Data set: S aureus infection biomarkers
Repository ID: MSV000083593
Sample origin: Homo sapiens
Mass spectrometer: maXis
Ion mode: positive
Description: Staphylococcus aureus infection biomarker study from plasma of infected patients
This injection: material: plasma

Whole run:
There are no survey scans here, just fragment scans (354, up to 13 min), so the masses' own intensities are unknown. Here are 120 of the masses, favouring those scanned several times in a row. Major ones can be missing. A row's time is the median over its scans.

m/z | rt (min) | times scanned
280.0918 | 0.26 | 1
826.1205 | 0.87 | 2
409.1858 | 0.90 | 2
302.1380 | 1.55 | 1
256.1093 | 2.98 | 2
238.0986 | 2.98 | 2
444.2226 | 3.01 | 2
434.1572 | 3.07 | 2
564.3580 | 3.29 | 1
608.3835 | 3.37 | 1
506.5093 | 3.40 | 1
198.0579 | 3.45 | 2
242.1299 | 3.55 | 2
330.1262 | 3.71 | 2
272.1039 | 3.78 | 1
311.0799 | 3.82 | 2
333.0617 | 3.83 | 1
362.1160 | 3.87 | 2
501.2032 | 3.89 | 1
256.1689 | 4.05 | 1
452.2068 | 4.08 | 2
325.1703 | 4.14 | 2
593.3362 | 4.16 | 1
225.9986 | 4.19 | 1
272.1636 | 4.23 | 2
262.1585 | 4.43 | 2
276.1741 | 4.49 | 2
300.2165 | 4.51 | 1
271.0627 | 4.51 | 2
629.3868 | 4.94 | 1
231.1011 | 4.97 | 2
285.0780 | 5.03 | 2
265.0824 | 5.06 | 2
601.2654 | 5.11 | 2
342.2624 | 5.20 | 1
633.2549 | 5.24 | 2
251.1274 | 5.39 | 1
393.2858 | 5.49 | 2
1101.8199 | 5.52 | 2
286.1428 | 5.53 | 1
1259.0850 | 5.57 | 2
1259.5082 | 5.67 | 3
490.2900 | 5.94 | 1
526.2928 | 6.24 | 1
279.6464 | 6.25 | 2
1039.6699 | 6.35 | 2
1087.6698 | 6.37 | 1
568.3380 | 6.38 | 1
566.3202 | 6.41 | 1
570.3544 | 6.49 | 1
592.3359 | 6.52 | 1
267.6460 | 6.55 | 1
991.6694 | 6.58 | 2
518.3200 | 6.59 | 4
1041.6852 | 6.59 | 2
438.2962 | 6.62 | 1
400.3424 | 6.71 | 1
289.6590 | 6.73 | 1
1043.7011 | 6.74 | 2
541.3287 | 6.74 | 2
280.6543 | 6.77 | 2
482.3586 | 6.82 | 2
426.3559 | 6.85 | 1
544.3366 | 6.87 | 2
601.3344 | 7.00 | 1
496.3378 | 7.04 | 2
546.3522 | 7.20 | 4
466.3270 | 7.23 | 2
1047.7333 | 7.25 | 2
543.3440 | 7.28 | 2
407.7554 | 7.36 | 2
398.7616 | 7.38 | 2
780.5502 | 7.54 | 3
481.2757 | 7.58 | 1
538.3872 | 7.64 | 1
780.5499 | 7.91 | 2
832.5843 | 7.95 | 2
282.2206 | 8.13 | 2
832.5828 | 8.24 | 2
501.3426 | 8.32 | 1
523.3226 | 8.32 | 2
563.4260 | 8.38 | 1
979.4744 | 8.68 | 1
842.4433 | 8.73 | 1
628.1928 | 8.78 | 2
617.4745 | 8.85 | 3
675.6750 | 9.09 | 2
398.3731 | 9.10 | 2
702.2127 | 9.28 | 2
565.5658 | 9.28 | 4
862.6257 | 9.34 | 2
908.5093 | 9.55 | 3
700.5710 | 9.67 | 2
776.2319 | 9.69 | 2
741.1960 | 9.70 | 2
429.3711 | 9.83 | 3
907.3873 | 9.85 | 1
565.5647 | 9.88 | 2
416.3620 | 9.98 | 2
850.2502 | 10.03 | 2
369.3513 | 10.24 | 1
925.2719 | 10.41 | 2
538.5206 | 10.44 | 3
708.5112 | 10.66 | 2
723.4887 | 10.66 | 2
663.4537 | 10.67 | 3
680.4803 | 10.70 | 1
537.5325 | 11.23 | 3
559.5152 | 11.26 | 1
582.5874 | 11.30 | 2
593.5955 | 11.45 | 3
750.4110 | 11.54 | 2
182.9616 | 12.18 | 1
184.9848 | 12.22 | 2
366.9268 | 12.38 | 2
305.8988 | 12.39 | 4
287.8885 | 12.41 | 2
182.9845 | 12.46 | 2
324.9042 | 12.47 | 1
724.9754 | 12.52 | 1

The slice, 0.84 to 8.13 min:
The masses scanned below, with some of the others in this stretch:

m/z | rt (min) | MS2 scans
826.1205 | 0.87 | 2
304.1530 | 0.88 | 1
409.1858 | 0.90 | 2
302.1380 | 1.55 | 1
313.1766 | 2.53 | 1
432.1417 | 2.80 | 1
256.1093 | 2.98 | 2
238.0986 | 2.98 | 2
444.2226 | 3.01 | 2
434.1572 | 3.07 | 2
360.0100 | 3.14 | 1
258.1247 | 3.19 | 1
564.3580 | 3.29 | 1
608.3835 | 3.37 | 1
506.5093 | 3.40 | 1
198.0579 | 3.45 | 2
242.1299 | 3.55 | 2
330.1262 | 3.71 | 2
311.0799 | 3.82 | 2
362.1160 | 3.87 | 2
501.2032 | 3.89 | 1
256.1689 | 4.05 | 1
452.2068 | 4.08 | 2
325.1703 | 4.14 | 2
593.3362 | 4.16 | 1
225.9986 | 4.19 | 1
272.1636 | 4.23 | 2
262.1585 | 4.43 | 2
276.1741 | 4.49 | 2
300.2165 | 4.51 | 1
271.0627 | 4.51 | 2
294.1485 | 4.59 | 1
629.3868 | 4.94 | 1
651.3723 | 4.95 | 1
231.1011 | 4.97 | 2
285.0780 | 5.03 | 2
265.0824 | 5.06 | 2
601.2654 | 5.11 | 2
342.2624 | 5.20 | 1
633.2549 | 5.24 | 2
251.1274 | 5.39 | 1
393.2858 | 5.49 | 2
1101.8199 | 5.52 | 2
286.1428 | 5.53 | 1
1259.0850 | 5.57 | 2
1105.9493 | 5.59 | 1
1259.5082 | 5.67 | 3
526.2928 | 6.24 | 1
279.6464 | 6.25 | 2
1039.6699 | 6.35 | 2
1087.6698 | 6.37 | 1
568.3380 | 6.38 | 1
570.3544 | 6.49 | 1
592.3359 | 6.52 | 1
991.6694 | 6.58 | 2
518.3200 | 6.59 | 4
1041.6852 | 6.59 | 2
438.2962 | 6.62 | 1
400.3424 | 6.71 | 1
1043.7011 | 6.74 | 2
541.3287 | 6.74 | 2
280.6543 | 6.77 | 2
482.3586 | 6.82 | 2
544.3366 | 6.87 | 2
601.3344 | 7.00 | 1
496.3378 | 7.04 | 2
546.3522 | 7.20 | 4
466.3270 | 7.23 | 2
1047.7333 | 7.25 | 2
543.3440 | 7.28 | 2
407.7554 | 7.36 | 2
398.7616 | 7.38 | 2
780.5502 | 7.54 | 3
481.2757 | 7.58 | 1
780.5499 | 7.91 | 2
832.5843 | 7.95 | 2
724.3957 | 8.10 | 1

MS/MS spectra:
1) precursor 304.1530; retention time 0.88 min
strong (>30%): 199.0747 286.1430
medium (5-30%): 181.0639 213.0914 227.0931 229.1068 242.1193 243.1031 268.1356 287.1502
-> Precursor loses H2O to 286.1430. Candidate ion formulas, none certain: C17H22NO4+ 0.92. Top candidate: [M+H]+ of C17H21NO4. Assuming C17H22NO4+: fragments: 286.1430 C17H20NO3+, 199.0747 C13H11O2+. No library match.

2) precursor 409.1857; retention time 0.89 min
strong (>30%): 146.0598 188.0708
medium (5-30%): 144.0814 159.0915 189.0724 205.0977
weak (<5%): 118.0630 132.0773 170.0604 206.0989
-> Fragment formulas: 159.0915 C10H11N2+, 146.0598 C9H8NO+. Tryptophan, C11H12N2O2, [2M+H]+, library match (level 2). SMILES NC(Cc1c[nH]c2ccccc12)C(=O)O Regioisomers cannot be ruled out by MS2.

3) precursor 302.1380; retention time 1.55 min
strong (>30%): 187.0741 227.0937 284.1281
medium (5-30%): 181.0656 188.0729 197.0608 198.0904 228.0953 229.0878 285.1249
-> Precursor loses H2O to 284.1281. Likely formula C17H19NO4 ([M+H]+, ion C17H20NO4+).

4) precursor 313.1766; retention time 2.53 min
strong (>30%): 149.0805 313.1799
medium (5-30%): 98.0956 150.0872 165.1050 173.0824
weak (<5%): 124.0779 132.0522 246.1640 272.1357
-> Level 2: Tofacitinib | C16H20N6O | [M+H]+ | CC1CCN(C(=O)CC#N)CC1N(C)c1ncnc2[nH]ccc12 Stereochemistry is not determined.

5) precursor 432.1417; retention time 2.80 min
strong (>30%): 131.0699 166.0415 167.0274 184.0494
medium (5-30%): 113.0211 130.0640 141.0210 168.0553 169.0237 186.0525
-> Likely formula C19H26ClNO8 ([M+H]+, ion C19H27ClNO8+).
Possible structures for C19H26ClNO8 [M+H]+ (probability):
  16% CC(NC(C)(C)COC1OC(C(=O)O)C(O)C(O)C1O)C(=O)c1cccc(Cl)c1 (in silico)
  16% CC1NC(C)(C)COC1(OC1OC(C(=O)O)C(O)C(O)C1O)c1cccc(Cl)c1
  68% something else

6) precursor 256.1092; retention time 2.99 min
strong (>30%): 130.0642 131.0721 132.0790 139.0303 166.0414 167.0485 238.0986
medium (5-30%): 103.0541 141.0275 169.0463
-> Formula C13H18ClNO2, ion [M+H]+. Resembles Radafaxine (CC1NC(C)(C)COC1(O)c1cccc(Cl)c1) but not peak for peak; possibly an isomer.

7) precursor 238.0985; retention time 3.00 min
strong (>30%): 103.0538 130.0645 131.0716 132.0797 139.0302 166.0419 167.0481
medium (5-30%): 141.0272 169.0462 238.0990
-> Elutes with scan 6, and together they fit one molecule, C13H18ClNO2, as [M+H]+ there and [M+H-H2O]+ here. That would make the ion C13H17ClNO+.

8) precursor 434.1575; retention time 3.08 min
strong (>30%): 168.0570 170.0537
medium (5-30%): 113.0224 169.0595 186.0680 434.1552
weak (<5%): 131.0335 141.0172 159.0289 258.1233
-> Likely formula C19H28ClNO8 ([M+H]+, ion C19H29ClNO8+).

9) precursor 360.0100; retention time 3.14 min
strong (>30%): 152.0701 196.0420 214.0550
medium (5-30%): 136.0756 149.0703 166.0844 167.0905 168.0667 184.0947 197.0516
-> Reads as metal adduct ion.

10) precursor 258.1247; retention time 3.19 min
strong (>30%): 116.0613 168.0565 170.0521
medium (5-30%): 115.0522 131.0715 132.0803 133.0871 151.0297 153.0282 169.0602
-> Likely formula C13H20ClNO2 ([M+H]+, ion C13H21ClNO2+). This scan alone may not settle the call.
Possible structures for C13H20ClNO2 [M+H]+ (probability):
  19% CC(NC(C)(C)C)C(O)c1ccc(O)c(Cl)c1
  81% something else

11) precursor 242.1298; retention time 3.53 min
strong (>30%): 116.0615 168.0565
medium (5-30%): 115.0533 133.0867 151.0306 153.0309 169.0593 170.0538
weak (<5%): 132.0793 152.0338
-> threo-Dihydrobupropion, CC(NC(C)(C)C)C(O)c1cccc(Cl)c1; C13H20ClNO, [M+H]+. No standard was run.
Possible structures for C13H20ClNO [M+H]+ (probability):
  90% threo-Dihydrobupropion, CC(NC(C)(C)C)C(O)c1cccc(Cl)c1
  10% something else

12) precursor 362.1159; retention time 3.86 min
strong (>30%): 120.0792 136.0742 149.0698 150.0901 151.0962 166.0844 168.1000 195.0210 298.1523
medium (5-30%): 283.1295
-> Omeprazole sulfone, COc1ccc2nc(S(=O)(=O)Cc3ncc(C)c(OC)c3C)[nH]c2c1; C17H19N3O4S, [M+H]+. No standard was run.
Possible structures for C17H19N3O4S [M+H]+ (probability):
  93% Omeprazole sulfone, COc1ccc2nc(S(=O)(=O)Cc3ncc(C)c(OC)c3C)[nH]c2c1
  7% something else

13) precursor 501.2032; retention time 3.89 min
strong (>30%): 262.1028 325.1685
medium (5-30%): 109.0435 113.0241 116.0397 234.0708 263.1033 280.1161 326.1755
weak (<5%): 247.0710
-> Likely formula C26H29FN2O7 ([M+H]+, ion C26H30FN2O7+).
Possible structures for C26H29FN2O7 [M+H]+ (probability):
  9% CN(C)CCC=C(c1ccc(F)cc1)c1ccc(C#N)cc1COC1OC(C(=O)O)C(O)C(O)C1O (in silico)
  3% CCN(CCCC1(c2ccc(F)cc2)OCc2cc(C#N)ccc21)C1OC(C(=O)O)C(O)C(O)C1O (in silico)
  3% C[N+](C)(CCCC1(c2ccc(F)cc2)OCc2cc(C#N)ccc21)C1OC(C(=O)[O-])C(O)C(O)C1O (in silico)
  85% something else

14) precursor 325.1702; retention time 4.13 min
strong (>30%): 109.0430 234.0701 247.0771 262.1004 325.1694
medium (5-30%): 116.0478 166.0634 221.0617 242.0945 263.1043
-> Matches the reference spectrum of Citalopram. Formula C20H21FN2O, ion [M+H]+, structure CN(C)CCCC1(c2ccc(F)cc2)OCc2cc(C#N)ccc21.

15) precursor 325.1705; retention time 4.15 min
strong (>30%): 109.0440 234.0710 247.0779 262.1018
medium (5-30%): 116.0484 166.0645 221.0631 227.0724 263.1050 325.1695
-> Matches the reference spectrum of Citalopram. Formula C20H21FN2O, ion [M+H]+, structure c12ccc(C#N)cc1COC2(CCCN(C)C)c1ccc(F)cc1.

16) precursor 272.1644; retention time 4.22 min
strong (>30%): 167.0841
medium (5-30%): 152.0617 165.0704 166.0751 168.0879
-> Composition C17H22NO2+; not identified further. Class: Benzene and substituted derivatives.

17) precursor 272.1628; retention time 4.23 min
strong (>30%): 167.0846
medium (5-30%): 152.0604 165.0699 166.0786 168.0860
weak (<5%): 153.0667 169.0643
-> Candidate ion formulas, none certain: C17H22NO2+ 0.23. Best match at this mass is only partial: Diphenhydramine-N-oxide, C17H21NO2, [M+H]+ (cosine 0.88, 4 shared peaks).

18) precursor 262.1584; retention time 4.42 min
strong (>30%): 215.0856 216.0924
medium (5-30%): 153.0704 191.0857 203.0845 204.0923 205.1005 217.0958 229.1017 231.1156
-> Peaks explained: 231.1156 C18H15+, 205.1005 C16H13+, 203.0845 C16H11+, 191.0857 C15H11+. Composition C19H20N+; not identified further. Class: Dibenzocycloheptenes.

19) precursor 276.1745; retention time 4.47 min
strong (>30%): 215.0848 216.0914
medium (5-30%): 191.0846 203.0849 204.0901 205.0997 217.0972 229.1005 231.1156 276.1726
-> Precursor loses C2H7N to 231.1156. Assigned product ions: 231.1156 C18H15+, 205.0997 C16H13+, 203.0849 C16H11+, 191.0846 C15H11+. Composition C20H22N+; not identified further.

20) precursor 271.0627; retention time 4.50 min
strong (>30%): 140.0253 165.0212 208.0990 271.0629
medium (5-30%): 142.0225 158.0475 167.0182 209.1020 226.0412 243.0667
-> Likely formula C15H11ClN2O ([M+H]+, ion C15H12ClN2O+).

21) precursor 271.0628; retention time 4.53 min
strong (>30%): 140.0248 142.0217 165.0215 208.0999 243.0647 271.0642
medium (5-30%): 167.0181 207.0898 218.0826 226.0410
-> [M+H]+ of Nordiazepam (C15H11ClN2O); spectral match. O=C1CN=C(c2ccccc2)c2cc(Cl)ccc2N1 Regioisomers cannot be ruled out by MS2.

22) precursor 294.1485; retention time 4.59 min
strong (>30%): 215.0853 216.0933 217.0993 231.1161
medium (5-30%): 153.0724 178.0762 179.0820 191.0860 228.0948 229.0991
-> Peaks explained: 231.1161 C18H15+, 215.0853 C17H11+. Composition C19H20NO2+; not identified further.

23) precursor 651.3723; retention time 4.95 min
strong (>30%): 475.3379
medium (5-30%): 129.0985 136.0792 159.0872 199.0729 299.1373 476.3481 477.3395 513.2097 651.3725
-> Likely formula C33H56O11 ([M+Na]+, ion C33H56NaO11+).
Possible structures for C33H56O11 [M+Na]+ (probability):
  10% CC(CC(CC(C)(C)O)OC1OC(C(=O)O)C(O)C(O)C1O)C1CCC2C3C(O)CC4CC(O)CCC4(C)C3CC(O)C12C
  90% something else

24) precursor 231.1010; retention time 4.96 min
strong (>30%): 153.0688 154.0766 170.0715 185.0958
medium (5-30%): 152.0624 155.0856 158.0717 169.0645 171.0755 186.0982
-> Likely formula C14H14O3 ([M+H]+, ion C14H15O3+). Class: Naphthalenes.

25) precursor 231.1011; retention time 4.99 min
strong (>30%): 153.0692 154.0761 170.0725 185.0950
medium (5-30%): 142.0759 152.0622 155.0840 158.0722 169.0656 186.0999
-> Likely formula C14H14O3 ([M+H]+, ion C14H15O3+).

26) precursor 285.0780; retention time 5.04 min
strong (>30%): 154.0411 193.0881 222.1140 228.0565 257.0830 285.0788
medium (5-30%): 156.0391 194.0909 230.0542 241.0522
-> Peaks explained: 257.0830 C15H14ClN2+, 154.0411 C8H9ClN+. Likely formula C16H13ClN2O ([M+H]+, ion C16H14ClN2O+).

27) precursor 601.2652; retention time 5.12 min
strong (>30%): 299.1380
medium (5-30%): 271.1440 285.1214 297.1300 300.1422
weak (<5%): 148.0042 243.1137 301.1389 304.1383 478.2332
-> Likely formula C33H36N4O7 ([M+H]+, ion C33H37N4O7+).

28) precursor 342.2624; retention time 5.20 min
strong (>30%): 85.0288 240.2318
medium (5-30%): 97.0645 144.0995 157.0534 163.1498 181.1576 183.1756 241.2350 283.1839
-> Composition C19H36NO4+; not identified further. Class: Fatty Acyls.

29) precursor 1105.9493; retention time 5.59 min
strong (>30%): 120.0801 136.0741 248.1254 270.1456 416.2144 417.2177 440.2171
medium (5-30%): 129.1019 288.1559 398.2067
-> Low-mass fragments fit 129.1019 C6H13N2O+, 120.0801 C8H10N+. No formula scored well. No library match.

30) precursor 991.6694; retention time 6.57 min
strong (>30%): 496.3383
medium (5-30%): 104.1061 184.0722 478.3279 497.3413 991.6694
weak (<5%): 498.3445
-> Composition C48H101N2O14P2+; not identified further. Class: Glycerophospholipids.

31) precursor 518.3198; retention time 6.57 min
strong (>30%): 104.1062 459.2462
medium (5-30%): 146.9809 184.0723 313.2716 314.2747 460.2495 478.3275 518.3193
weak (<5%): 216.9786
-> Level 3: C24H50NO7P | [M+Na]+ | LPC 16:0 or isomer. The spectrum gives chain length, not branching or attachment site.

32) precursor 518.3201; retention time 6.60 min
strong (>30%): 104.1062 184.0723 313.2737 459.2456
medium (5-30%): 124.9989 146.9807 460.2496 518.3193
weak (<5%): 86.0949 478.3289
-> Neutral losses: C3H9N (trimethylamine) to 459.2456. Marker ions: 104.1062 choline. C24H50NO7P, [M+Na]+: LPC 16:0 or an isomer (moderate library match).

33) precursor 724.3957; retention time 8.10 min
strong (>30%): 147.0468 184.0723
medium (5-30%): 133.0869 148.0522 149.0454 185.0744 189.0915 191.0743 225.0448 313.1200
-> Low-mass fragments fit 149.0454 C6H5N4O+. No formula scored well. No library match.

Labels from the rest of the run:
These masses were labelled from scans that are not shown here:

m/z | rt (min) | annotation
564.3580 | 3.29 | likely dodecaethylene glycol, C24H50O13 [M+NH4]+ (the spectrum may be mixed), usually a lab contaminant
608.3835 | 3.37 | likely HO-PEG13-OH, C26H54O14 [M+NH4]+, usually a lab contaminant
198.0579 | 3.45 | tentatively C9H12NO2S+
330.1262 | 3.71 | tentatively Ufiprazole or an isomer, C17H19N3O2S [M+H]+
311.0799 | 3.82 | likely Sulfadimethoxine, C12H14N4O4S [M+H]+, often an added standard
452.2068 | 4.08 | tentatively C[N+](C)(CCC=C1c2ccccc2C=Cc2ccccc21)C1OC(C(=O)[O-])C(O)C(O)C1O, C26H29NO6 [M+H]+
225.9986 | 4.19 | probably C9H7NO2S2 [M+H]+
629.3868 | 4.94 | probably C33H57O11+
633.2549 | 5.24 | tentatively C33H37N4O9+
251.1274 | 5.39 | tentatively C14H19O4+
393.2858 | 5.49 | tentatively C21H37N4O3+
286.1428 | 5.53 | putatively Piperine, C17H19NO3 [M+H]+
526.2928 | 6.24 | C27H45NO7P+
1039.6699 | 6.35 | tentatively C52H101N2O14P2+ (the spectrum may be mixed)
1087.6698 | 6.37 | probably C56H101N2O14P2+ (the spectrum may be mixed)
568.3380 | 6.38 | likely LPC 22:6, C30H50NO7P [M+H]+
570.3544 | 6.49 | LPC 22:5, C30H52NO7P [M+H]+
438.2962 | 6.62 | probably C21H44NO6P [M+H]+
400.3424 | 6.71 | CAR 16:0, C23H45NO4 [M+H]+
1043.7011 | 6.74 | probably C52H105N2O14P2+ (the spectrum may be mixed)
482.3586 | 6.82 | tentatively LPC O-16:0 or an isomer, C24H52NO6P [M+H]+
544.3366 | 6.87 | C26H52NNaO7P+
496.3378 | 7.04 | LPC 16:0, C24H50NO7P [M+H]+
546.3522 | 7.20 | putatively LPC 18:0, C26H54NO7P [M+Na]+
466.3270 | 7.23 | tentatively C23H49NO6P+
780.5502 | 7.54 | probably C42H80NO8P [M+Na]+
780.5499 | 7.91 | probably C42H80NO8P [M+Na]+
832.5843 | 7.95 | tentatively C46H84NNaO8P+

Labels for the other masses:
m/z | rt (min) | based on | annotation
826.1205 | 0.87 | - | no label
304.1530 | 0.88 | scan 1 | no label
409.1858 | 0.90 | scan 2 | putatively Tryptophan, C11H12N2O2 [2M+H]+
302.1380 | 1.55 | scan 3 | probably C17H19NO4 [M+H]+
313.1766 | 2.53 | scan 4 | putatively Tofacitinib, C16H20N6O [M+H]+
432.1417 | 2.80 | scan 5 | probably C19H26ClNO8 [M+H]+
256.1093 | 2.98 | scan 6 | tentatively Radafaxine or an isomer, C13H18ClNO2 [M+H]+
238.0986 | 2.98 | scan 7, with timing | probably [M+H-H2O]+ of the molecule that gives 256.1093 (tentatively Radafaxine or an isomer)
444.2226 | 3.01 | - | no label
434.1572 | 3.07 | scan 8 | probably C19H28ClNO8 [M+H]+
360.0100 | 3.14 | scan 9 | probably a metal adduct ion
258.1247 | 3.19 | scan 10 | probably C13H20ClNO2 [M+H]+
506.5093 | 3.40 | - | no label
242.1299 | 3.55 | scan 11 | threo-Dihydrobupropion, C13H20ClNO [M+H]+
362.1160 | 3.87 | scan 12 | Omeprazole sulfone, C17H19N3O4S [M+H]+
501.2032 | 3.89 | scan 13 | probably C26H29FN2O7 [M+H]+
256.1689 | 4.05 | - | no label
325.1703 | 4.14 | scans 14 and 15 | putatively Citalopram, C20H21FN2O [M+H]+
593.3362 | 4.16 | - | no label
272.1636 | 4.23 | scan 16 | C17H22NO2+
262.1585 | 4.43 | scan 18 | C19H20N+
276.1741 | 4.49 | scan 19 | probably C20H22N+
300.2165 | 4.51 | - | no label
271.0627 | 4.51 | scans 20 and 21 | putatively Nordiazepam, C15H11ClN2O [M+H]+
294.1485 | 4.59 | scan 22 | C19H20NO2+
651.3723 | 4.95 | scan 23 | probably C33H56O11 [M+Na]+
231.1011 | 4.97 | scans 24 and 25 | probably C14H14O3 [M+H]+
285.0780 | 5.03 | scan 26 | probably C16H13ClN2O [M+H]+
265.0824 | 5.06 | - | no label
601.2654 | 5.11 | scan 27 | probably C33H36N4O7 [M+H]+
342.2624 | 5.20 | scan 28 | C19H36NO4+
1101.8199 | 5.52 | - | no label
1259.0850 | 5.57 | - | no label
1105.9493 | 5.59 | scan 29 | no label
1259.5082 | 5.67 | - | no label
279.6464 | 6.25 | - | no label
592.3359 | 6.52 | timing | probably [M+Na]+ of the molecule that gives 570.3544 (LPC 22:5)
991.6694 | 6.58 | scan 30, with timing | probably [2M+H]+ of the molecule that gives 518.3200 (tentatively LPC 16:0 or an isomer)
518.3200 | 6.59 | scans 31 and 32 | tentatively LPC 16:0 or an isomer, C24H50NO7P [M+Na]+
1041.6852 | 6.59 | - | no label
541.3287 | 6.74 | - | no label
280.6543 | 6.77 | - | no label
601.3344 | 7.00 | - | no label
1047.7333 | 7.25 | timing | probably [2M+H]+ of the molecule that gives 546.3522 (putatively LPC 18:0)
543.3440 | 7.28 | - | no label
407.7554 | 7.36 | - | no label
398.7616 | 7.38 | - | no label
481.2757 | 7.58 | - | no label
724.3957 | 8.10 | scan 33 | no label

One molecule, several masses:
- At 2.98 min, 2 masses probably come from one molecule, tentatively Radafaxine or an isomer (C13H18ClNO2): 256.1093 [M+H]+ and 238.0986 [M+H-H2O]+.
- At 6.49 min, 2 masses probably come from one molecule, LPC 22:5 (C30H52NO7P): 570.3544 [M+H]+ and 592.3359 [M+Na]+.
- At 6.59 min, 2 masses probably come from one molecule, tentatively LPC 16:0 or an isomer (C24H50NO7P): 518.3200 [M+Na]+ and 991.6694 [2M+H]+.
- At 7.20 min, 2 masses probably come from one molecule, putatively LPC 18:0 (C26H54NO7P): 546.3522 [M+Na]+ and 1047.7333 [2M+H]+.